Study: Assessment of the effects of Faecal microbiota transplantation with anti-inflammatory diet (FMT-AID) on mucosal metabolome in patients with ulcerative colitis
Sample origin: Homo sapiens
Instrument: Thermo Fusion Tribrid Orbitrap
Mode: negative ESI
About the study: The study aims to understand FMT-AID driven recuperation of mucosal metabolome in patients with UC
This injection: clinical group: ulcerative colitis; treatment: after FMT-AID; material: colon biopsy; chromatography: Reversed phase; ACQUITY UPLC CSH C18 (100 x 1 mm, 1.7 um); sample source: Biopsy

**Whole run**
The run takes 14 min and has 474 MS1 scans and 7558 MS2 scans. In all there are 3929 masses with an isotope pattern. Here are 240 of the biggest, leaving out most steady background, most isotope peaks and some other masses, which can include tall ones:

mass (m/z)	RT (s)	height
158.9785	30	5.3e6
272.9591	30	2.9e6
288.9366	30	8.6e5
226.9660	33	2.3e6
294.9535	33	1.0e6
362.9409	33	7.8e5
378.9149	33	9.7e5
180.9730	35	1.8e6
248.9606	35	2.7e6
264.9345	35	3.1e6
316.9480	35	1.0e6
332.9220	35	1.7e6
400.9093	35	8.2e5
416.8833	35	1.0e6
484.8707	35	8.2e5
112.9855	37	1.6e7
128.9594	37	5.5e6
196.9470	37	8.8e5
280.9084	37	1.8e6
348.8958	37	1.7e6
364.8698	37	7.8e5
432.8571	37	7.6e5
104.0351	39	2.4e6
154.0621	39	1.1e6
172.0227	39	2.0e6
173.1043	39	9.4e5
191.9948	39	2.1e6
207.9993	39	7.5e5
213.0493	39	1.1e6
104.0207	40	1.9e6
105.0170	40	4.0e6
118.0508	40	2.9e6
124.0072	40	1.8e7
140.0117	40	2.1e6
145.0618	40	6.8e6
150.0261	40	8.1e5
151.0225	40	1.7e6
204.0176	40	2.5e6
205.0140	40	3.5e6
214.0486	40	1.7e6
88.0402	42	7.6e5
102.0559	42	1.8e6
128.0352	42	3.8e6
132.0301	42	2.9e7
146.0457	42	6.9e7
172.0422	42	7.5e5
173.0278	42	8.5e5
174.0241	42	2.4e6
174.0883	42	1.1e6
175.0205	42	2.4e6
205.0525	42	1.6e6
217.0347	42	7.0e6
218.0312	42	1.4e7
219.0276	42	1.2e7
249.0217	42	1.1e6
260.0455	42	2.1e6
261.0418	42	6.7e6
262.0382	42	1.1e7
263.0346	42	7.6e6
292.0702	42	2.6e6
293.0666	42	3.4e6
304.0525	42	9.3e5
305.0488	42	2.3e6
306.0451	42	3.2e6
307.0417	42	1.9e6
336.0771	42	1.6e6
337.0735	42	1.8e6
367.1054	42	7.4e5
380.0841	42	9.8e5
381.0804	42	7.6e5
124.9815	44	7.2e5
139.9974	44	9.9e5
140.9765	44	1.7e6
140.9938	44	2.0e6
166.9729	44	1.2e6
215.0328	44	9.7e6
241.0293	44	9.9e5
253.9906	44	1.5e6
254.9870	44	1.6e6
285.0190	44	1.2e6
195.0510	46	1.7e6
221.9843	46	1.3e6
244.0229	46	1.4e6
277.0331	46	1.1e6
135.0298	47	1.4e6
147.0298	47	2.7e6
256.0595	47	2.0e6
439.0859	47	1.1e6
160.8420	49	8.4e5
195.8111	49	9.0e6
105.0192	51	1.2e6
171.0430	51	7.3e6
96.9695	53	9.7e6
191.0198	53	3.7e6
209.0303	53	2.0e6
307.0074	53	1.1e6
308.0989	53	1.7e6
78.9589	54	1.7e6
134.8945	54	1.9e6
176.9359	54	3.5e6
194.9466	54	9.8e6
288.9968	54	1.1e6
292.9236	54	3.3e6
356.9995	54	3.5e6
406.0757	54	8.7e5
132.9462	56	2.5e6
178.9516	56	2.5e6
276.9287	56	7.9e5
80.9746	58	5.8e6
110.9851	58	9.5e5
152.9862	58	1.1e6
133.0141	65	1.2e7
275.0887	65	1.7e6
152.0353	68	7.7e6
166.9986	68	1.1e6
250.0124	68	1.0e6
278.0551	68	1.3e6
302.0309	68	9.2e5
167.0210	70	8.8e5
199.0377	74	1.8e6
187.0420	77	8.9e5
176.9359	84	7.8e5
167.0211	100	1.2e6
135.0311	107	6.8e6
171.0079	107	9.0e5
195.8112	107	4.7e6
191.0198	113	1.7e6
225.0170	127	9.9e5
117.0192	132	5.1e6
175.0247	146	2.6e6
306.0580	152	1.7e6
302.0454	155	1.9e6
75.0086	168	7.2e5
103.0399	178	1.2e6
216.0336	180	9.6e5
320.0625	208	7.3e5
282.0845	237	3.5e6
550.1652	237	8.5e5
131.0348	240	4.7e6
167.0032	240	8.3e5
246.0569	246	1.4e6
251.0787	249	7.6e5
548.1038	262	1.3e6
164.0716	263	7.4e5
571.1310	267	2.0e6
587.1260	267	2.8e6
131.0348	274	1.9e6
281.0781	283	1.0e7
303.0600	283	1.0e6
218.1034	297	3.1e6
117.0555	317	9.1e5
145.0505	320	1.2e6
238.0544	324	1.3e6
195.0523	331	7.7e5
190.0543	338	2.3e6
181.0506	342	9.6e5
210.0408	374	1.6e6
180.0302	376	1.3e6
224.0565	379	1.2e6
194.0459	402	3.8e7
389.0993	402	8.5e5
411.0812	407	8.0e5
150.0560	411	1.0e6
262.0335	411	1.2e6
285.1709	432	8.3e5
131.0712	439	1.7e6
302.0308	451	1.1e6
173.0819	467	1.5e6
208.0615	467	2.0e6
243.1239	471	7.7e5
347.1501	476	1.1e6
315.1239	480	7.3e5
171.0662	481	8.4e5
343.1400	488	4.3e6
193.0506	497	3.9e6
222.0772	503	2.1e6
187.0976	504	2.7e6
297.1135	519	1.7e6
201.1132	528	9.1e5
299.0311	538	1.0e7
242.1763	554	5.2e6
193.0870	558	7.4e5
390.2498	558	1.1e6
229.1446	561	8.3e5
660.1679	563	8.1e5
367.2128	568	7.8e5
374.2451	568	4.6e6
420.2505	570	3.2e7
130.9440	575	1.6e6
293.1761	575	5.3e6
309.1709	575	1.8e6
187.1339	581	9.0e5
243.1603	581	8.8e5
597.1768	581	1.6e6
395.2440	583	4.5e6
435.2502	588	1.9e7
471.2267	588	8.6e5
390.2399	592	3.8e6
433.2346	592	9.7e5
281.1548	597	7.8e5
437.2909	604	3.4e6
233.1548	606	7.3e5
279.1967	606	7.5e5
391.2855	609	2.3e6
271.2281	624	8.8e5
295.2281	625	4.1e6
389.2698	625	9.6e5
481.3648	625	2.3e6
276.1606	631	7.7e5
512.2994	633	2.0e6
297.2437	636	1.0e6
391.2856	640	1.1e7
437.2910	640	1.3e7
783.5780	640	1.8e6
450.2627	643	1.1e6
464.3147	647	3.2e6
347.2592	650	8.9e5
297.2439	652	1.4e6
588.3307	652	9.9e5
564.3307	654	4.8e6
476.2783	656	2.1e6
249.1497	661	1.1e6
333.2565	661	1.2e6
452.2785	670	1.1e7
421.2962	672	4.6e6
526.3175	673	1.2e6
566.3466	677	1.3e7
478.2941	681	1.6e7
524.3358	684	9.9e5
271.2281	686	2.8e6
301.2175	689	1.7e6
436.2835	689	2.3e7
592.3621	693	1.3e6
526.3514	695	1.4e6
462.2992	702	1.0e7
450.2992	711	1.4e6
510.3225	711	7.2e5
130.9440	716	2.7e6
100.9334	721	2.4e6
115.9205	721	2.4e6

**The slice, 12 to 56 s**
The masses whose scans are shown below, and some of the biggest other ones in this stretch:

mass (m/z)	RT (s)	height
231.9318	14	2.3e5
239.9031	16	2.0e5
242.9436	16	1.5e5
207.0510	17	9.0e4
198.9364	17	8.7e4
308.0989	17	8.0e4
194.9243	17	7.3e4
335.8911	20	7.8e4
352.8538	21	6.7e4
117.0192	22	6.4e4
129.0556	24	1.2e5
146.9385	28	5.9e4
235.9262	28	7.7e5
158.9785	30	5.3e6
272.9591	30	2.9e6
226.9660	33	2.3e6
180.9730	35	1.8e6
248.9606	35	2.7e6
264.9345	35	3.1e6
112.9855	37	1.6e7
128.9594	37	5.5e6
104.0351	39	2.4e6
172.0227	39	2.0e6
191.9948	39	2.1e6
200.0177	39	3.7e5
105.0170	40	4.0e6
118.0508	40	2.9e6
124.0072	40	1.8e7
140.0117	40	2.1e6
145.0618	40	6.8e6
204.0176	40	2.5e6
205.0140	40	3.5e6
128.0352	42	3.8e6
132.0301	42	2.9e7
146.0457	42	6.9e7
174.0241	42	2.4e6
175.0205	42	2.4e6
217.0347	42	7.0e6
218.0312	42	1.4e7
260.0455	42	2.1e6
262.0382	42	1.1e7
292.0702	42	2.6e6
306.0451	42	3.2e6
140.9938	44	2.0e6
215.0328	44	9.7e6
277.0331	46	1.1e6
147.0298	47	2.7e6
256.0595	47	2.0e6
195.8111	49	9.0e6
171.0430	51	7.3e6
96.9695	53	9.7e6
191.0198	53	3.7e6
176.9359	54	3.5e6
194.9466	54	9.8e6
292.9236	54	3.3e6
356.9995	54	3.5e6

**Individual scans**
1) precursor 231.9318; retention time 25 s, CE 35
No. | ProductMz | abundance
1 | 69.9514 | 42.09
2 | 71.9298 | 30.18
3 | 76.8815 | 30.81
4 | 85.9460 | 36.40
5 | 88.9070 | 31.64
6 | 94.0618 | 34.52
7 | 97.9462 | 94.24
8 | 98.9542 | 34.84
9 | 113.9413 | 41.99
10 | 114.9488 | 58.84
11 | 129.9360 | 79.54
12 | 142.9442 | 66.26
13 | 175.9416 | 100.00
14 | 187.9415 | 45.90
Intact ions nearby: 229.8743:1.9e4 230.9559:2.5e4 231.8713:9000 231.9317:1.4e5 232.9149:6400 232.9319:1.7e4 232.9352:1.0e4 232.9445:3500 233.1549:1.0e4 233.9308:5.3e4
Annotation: Reads as inorganic or metal-containing ion.

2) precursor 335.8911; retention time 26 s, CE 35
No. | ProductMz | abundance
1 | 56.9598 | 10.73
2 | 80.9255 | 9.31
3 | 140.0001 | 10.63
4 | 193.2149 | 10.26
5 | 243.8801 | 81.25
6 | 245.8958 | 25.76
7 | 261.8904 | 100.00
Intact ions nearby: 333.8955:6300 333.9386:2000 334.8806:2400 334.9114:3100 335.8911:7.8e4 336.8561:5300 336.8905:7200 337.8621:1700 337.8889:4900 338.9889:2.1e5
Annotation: Reads as inorganic or metal-containing ion.

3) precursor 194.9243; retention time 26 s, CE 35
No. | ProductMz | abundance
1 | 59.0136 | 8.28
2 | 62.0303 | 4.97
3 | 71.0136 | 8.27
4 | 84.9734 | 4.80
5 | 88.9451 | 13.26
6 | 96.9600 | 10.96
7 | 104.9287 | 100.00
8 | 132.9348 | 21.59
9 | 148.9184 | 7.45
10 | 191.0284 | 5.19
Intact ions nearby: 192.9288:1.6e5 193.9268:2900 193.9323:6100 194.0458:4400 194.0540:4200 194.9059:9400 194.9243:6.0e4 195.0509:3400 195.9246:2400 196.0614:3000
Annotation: Reads as inorganic or metal-containing ion.

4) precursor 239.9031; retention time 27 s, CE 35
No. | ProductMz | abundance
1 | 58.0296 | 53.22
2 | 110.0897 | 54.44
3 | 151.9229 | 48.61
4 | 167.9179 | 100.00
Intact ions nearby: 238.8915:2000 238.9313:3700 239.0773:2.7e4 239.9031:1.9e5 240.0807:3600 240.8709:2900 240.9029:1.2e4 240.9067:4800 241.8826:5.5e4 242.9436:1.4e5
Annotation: Reads as inorganic or metal-containing ion. A better scan would help confirm this.

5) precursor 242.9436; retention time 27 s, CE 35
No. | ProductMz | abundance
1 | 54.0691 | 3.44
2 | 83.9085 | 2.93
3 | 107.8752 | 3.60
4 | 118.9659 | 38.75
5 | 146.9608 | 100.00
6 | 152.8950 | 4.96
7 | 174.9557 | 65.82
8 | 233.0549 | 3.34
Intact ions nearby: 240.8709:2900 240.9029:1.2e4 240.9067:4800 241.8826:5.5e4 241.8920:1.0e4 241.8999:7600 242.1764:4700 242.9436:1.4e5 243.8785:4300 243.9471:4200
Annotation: Reads as inorganic or metal-containing ion. A better scan would help confirm this.

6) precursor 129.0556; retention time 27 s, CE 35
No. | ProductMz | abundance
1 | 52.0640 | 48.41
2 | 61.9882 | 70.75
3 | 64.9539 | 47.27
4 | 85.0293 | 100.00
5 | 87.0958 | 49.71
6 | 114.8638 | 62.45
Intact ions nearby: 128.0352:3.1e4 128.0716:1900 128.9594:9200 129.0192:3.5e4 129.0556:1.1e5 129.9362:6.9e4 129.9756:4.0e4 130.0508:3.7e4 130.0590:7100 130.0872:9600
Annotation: Best ion formula, uncertain: C6H9O3-. Much of the strong signal is not assigned to this ion.

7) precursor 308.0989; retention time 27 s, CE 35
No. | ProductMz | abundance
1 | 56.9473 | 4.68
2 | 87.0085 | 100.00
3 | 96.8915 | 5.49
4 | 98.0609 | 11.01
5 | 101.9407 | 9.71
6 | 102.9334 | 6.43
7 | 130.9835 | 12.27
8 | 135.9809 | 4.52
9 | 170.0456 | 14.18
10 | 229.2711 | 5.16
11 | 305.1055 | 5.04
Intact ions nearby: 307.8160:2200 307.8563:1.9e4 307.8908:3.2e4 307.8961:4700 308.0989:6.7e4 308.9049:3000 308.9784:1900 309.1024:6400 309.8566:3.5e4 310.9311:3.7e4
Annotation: [M-H]- of C11H19NO9; a weak lead is N-acetylneuraminate, CC(=O)NC1C(O)CC(O)(C(=O)O)OC1C(O)C(O)CO or something close to it. Class: Organooxygen compounds.
Peak assignments: m/z 170.0456 C7H8NO4-; m/z 98.0609 C5H8NO-; m/z 87.0085 C3H3O3-
Structure candidates for C11H19NO9 [M-H]-, most likely first: 0.22 N-acetylneuraminate, CC(=O)NC1C(O)CC(O)(C(=O)O)OC1C(O)C(O)CO; 0.16 Aceneuramic acid, CC(=O)NC(C(O)CC(=O)C(=O)O)C(O)C(O)C(O)CO; 0.04 CN(C=O)C1C(O)CC(O)(C(=O)O)OC1C(O)C(O)CO; 0.58 not listed

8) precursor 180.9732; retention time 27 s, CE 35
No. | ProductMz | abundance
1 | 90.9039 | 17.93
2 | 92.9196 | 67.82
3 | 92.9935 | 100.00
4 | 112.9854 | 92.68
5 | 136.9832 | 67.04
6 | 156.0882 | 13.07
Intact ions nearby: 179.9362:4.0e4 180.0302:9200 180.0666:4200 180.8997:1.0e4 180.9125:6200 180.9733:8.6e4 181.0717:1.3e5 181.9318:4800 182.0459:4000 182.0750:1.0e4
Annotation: [M-H+HCOONa]- of C2HF3O2, probably Trifluoroacetic acid, O=C(O)C(F)(F)F. Class: Carboxylic acids and derivatives. This ion alone may not settle the call. The spectrum may be mixed.
Peak assignments: m/z 136.9832 C2HF3NaO2-; m/z 112.9854 C2F3O2-

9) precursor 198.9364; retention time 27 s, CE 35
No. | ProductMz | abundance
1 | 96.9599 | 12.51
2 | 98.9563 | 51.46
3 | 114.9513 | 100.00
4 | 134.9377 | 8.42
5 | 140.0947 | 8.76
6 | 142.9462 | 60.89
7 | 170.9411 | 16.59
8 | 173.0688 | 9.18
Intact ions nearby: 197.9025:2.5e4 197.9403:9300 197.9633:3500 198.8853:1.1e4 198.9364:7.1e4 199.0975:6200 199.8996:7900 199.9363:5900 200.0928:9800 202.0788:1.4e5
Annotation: Reads as inorganic or metal-containing ion.

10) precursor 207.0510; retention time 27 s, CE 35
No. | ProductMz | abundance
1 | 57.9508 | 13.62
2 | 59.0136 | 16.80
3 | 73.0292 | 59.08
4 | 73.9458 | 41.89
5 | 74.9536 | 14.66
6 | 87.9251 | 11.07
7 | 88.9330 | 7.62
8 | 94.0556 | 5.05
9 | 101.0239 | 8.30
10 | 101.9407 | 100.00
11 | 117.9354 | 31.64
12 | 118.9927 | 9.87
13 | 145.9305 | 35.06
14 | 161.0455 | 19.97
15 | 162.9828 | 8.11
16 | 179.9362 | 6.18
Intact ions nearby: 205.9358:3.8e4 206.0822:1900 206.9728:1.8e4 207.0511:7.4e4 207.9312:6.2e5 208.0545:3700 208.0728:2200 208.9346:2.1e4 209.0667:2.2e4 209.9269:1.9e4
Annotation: The ion is C7H11O7-. Much of the strong signal is not assigned to this ion.

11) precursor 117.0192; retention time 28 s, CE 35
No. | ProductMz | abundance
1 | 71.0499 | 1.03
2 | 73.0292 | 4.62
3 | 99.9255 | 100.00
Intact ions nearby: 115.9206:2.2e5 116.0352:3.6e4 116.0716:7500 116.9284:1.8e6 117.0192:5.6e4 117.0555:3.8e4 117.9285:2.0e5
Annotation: The ion is C4H5O4-. A better scan would help confirm this. Much of the strong signal is not assigned to this ion. The spectrum may be mixed.

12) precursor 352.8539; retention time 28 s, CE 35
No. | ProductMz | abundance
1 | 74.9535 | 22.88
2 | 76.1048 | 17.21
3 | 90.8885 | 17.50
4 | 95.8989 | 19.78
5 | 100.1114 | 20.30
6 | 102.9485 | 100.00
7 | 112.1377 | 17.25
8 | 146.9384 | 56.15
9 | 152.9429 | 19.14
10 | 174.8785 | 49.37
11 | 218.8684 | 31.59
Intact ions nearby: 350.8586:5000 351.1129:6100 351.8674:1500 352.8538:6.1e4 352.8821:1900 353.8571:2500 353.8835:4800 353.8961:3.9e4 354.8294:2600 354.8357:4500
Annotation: Reads as inorganic or metal-containing ion.

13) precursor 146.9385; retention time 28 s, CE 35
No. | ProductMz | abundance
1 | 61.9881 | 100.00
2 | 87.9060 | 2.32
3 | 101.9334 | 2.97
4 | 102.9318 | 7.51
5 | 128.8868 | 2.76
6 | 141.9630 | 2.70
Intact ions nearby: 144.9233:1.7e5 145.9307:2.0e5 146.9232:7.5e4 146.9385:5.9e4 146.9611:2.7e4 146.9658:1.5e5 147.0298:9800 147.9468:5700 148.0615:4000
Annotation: Reads as inorganic or metal-containing ion. A better scan would help confirm this. The spectrum may be mixed.

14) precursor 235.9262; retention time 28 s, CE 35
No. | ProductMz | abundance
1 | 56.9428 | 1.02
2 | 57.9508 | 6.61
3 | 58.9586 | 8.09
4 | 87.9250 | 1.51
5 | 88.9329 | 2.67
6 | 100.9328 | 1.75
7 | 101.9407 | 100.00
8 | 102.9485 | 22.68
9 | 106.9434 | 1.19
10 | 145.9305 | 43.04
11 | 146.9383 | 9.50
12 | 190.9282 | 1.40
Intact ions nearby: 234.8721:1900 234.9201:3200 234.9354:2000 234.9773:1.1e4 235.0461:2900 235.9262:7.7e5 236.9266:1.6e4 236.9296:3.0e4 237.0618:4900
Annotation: Reads as inorganic or metal-containing ion.

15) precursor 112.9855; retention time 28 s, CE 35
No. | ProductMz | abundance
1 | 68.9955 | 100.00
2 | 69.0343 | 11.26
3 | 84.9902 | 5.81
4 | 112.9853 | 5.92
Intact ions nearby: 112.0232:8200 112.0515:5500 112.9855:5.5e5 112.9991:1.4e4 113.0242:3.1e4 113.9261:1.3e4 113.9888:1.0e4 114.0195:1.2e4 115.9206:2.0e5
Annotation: Elutes with scan 8, and the two masses fit one molecule, C2HF3O2, as [M-H+HCOONa]- there and [M-H]- here. [M-H]- of C2HF3O2, probably Trifluoroacetic acid, O=C(O)C(F)(F)F. Class: Carboxylic acids and derivatives.
Peak assignments: m/z 112.9853 C2F3O2- precursor; m/z 84.9902 CF3O-; m/z 68.9955 CF3-
Structure candidates for C2HF3O2 [M-H]-, most likely first: 0.81 Trifluoroacetic acid, O=C(O)C(F)(F)F; 0.19 not listed

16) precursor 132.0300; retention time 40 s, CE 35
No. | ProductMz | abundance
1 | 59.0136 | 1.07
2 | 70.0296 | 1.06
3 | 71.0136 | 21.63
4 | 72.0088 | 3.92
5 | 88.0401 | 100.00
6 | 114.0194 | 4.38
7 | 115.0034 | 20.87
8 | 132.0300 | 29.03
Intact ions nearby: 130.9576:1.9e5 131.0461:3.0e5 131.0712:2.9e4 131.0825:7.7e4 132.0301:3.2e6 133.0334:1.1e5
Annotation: The ion is C4H6NO4-. Class: Carboxylic acids and derivatives.
Peak assignments: m/z 132.0300 C4H6NO4- precursor; m/z 115.0034 C4H3O4-; m/z 114.0194 C4H4NO3-; m/z 88.0401 C3H6NO2-; m/z 71.0136 C3H3O2-

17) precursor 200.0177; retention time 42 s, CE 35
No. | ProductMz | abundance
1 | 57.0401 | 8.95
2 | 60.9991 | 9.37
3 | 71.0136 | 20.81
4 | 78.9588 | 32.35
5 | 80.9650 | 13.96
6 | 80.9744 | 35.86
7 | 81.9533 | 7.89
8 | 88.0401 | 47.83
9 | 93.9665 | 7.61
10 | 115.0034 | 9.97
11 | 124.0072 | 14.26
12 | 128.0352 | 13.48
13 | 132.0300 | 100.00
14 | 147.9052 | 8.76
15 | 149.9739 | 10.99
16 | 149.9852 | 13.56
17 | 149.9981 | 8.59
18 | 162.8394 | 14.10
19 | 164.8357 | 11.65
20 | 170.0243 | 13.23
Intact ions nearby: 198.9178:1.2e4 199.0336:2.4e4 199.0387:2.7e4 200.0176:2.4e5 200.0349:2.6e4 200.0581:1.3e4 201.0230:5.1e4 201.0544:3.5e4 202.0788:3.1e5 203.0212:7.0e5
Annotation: No confident formula. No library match.

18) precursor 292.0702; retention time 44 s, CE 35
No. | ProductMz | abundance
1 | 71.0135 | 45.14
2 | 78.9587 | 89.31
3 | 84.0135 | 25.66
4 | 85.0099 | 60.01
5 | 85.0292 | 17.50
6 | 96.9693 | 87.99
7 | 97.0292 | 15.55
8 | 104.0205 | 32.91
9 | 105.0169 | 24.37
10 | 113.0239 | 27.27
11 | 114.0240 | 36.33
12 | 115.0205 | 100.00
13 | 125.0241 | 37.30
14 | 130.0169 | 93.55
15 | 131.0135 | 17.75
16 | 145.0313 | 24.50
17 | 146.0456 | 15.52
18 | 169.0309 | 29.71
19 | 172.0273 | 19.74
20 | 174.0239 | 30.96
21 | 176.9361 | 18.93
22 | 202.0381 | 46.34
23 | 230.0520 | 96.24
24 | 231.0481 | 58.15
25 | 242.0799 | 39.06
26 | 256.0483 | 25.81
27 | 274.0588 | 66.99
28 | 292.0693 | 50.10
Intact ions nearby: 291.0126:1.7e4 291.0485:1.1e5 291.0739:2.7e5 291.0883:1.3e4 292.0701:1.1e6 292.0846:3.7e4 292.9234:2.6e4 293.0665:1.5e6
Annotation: Losses from the precursor: H2O to 274.0588, 2 H2O to 256.0483, C6H10O5 to 130.0169. No confident formula. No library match.

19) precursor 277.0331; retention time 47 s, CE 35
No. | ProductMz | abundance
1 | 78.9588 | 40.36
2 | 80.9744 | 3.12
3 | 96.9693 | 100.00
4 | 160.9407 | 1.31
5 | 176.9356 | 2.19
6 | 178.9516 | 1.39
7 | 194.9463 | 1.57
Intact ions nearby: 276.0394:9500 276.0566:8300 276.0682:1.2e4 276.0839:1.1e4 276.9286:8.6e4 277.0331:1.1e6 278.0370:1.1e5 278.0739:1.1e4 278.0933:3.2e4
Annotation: Ion C6H14O10P-, likely [M-H]- of C6H15O10P; structure open.
Peak assignments: m/z 96.9693 H2O4P-; m/z 78.9588 O3P-
Structure candidates, most likely first: 0.29 O=P(O)(O)OC(O)C(O)C(O)C(O)C(O)CO as [M-H]-; 0.16 Xylitol 5-phosphate, O=P(O)(O)OCC(O)C(O)C(O)CO as [M+HCOO]-; 0.03 O=P(O)(O)OCC(O)C(O)C(O)C(O)C(O)O as [M-H]- (in silico); 0.52 not listed

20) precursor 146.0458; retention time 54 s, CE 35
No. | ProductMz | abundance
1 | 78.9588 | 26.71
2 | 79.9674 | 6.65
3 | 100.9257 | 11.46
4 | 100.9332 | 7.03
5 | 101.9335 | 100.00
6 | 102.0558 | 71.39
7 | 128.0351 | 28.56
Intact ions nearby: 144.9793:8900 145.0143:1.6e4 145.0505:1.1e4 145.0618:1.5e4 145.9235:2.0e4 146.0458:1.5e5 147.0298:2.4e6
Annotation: The ion is C5H8NO4-. A better scan would help confirm this. Much of the strong signal is not assigned to this ion.

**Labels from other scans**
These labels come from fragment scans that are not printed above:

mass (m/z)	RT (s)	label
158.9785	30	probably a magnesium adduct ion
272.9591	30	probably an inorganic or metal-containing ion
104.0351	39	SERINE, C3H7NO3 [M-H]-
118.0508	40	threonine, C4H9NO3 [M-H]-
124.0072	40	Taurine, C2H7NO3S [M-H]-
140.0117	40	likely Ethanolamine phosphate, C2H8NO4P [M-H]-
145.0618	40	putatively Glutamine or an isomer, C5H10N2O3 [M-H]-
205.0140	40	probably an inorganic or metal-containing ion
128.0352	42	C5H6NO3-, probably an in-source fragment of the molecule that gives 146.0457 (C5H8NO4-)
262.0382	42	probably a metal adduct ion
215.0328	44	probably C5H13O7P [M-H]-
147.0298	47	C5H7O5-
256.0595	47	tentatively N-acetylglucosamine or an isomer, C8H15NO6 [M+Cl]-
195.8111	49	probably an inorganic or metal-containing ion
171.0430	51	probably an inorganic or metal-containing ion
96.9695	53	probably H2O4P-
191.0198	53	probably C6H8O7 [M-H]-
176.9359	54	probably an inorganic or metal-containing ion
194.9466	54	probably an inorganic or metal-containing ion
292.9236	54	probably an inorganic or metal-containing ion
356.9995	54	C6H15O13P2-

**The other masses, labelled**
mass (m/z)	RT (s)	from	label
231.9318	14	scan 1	probably an inorganic or metal-containing ion
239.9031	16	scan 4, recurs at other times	probably an inorganic or metal-containing ion (perhaps background, or a peak's tail)
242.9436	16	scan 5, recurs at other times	probably an inorganic or metal-containing ion (perhaps background, or a peak's tail)
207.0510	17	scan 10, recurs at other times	probably C7H11O7- (the spectrum may be mixed) (perhaps background, or a peak's tail)
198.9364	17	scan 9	probably an inorganic or metal-containing ion
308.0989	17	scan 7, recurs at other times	tentatively N-acetylneuraminate or an isomer, C11H19NO9 [M-H]- (perhaps background, or a peak's tail)
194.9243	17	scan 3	probably an inorganic or metal-containing ion
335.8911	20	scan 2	probably an inorganic or metal-containing ion
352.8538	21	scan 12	probably an inorganic or metal-containing ion
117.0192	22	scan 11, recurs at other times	probably C4H5O4- (the spectrum may be mixed) (perhaps background, or a peak's tail)
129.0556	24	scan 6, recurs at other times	tentatively C6H9O3- (the spectrum may be mixed) (perhaps background, or a peak's tail)
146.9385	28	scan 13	probably an inorganic or metal-containing ion
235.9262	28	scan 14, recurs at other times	probably an inorganic or metal-containing ion (perhaps background, or a peak's tail)
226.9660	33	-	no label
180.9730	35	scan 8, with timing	probably [M-H+HCOONa]- of the molecule that gives 112.9855 (likely Trifluoroacetic acid), usually a lab contaminant
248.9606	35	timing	probably [2M+Na-2H]- of the molecule that gives 112.9855 (likely Trifluoroacetic acid), usually a lab contaminant
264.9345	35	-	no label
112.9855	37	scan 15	likely Trifluoroacetic acid, C2HF3O2 [M-H]-, usually a lab contaminant
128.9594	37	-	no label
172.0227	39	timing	probably [M-H+HCOONa]- of the molecule that gives 104.0351 (SERINE)
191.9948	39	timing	probably [M-H+HCOONa]- of the molecule that gives 124.0072 (Taurine)
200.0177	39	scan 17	no label
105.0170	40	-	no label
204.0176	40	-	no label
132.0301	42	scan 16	C4H6NO4-
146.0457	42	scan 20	probably C5H8NO4- (the spectrum may be mixed)
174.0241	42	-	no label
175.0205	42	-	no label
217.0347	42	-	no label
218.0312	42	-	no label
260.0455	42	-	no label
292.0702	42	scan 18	no label
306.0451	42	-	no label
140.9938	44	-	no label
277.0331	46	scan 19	probably C6H15O10P [M-H]-

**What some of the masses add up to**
- At 37 s, 3 masses probably come from one molecule, likely Trifluoroacetic acid (C2HF3O2), usually a lab contaminant: 112.9855 [M-H]-, 180.9730 [M-H+HCOONa]- and 248.9606 [2M+Na-2H]-.
- At 39 s, 2 masses probably come from one molecule, SERINE (C3H7NO3): 104.0351 [M-H]- and 172.0227 [M-H+HCOONa]-.
- At 40 s, 2 masses probably come from one molecule, Taurine (C2H7NO3S): 124.0072 [M-H]- and 191.9948 [M-H+HCOONa]-.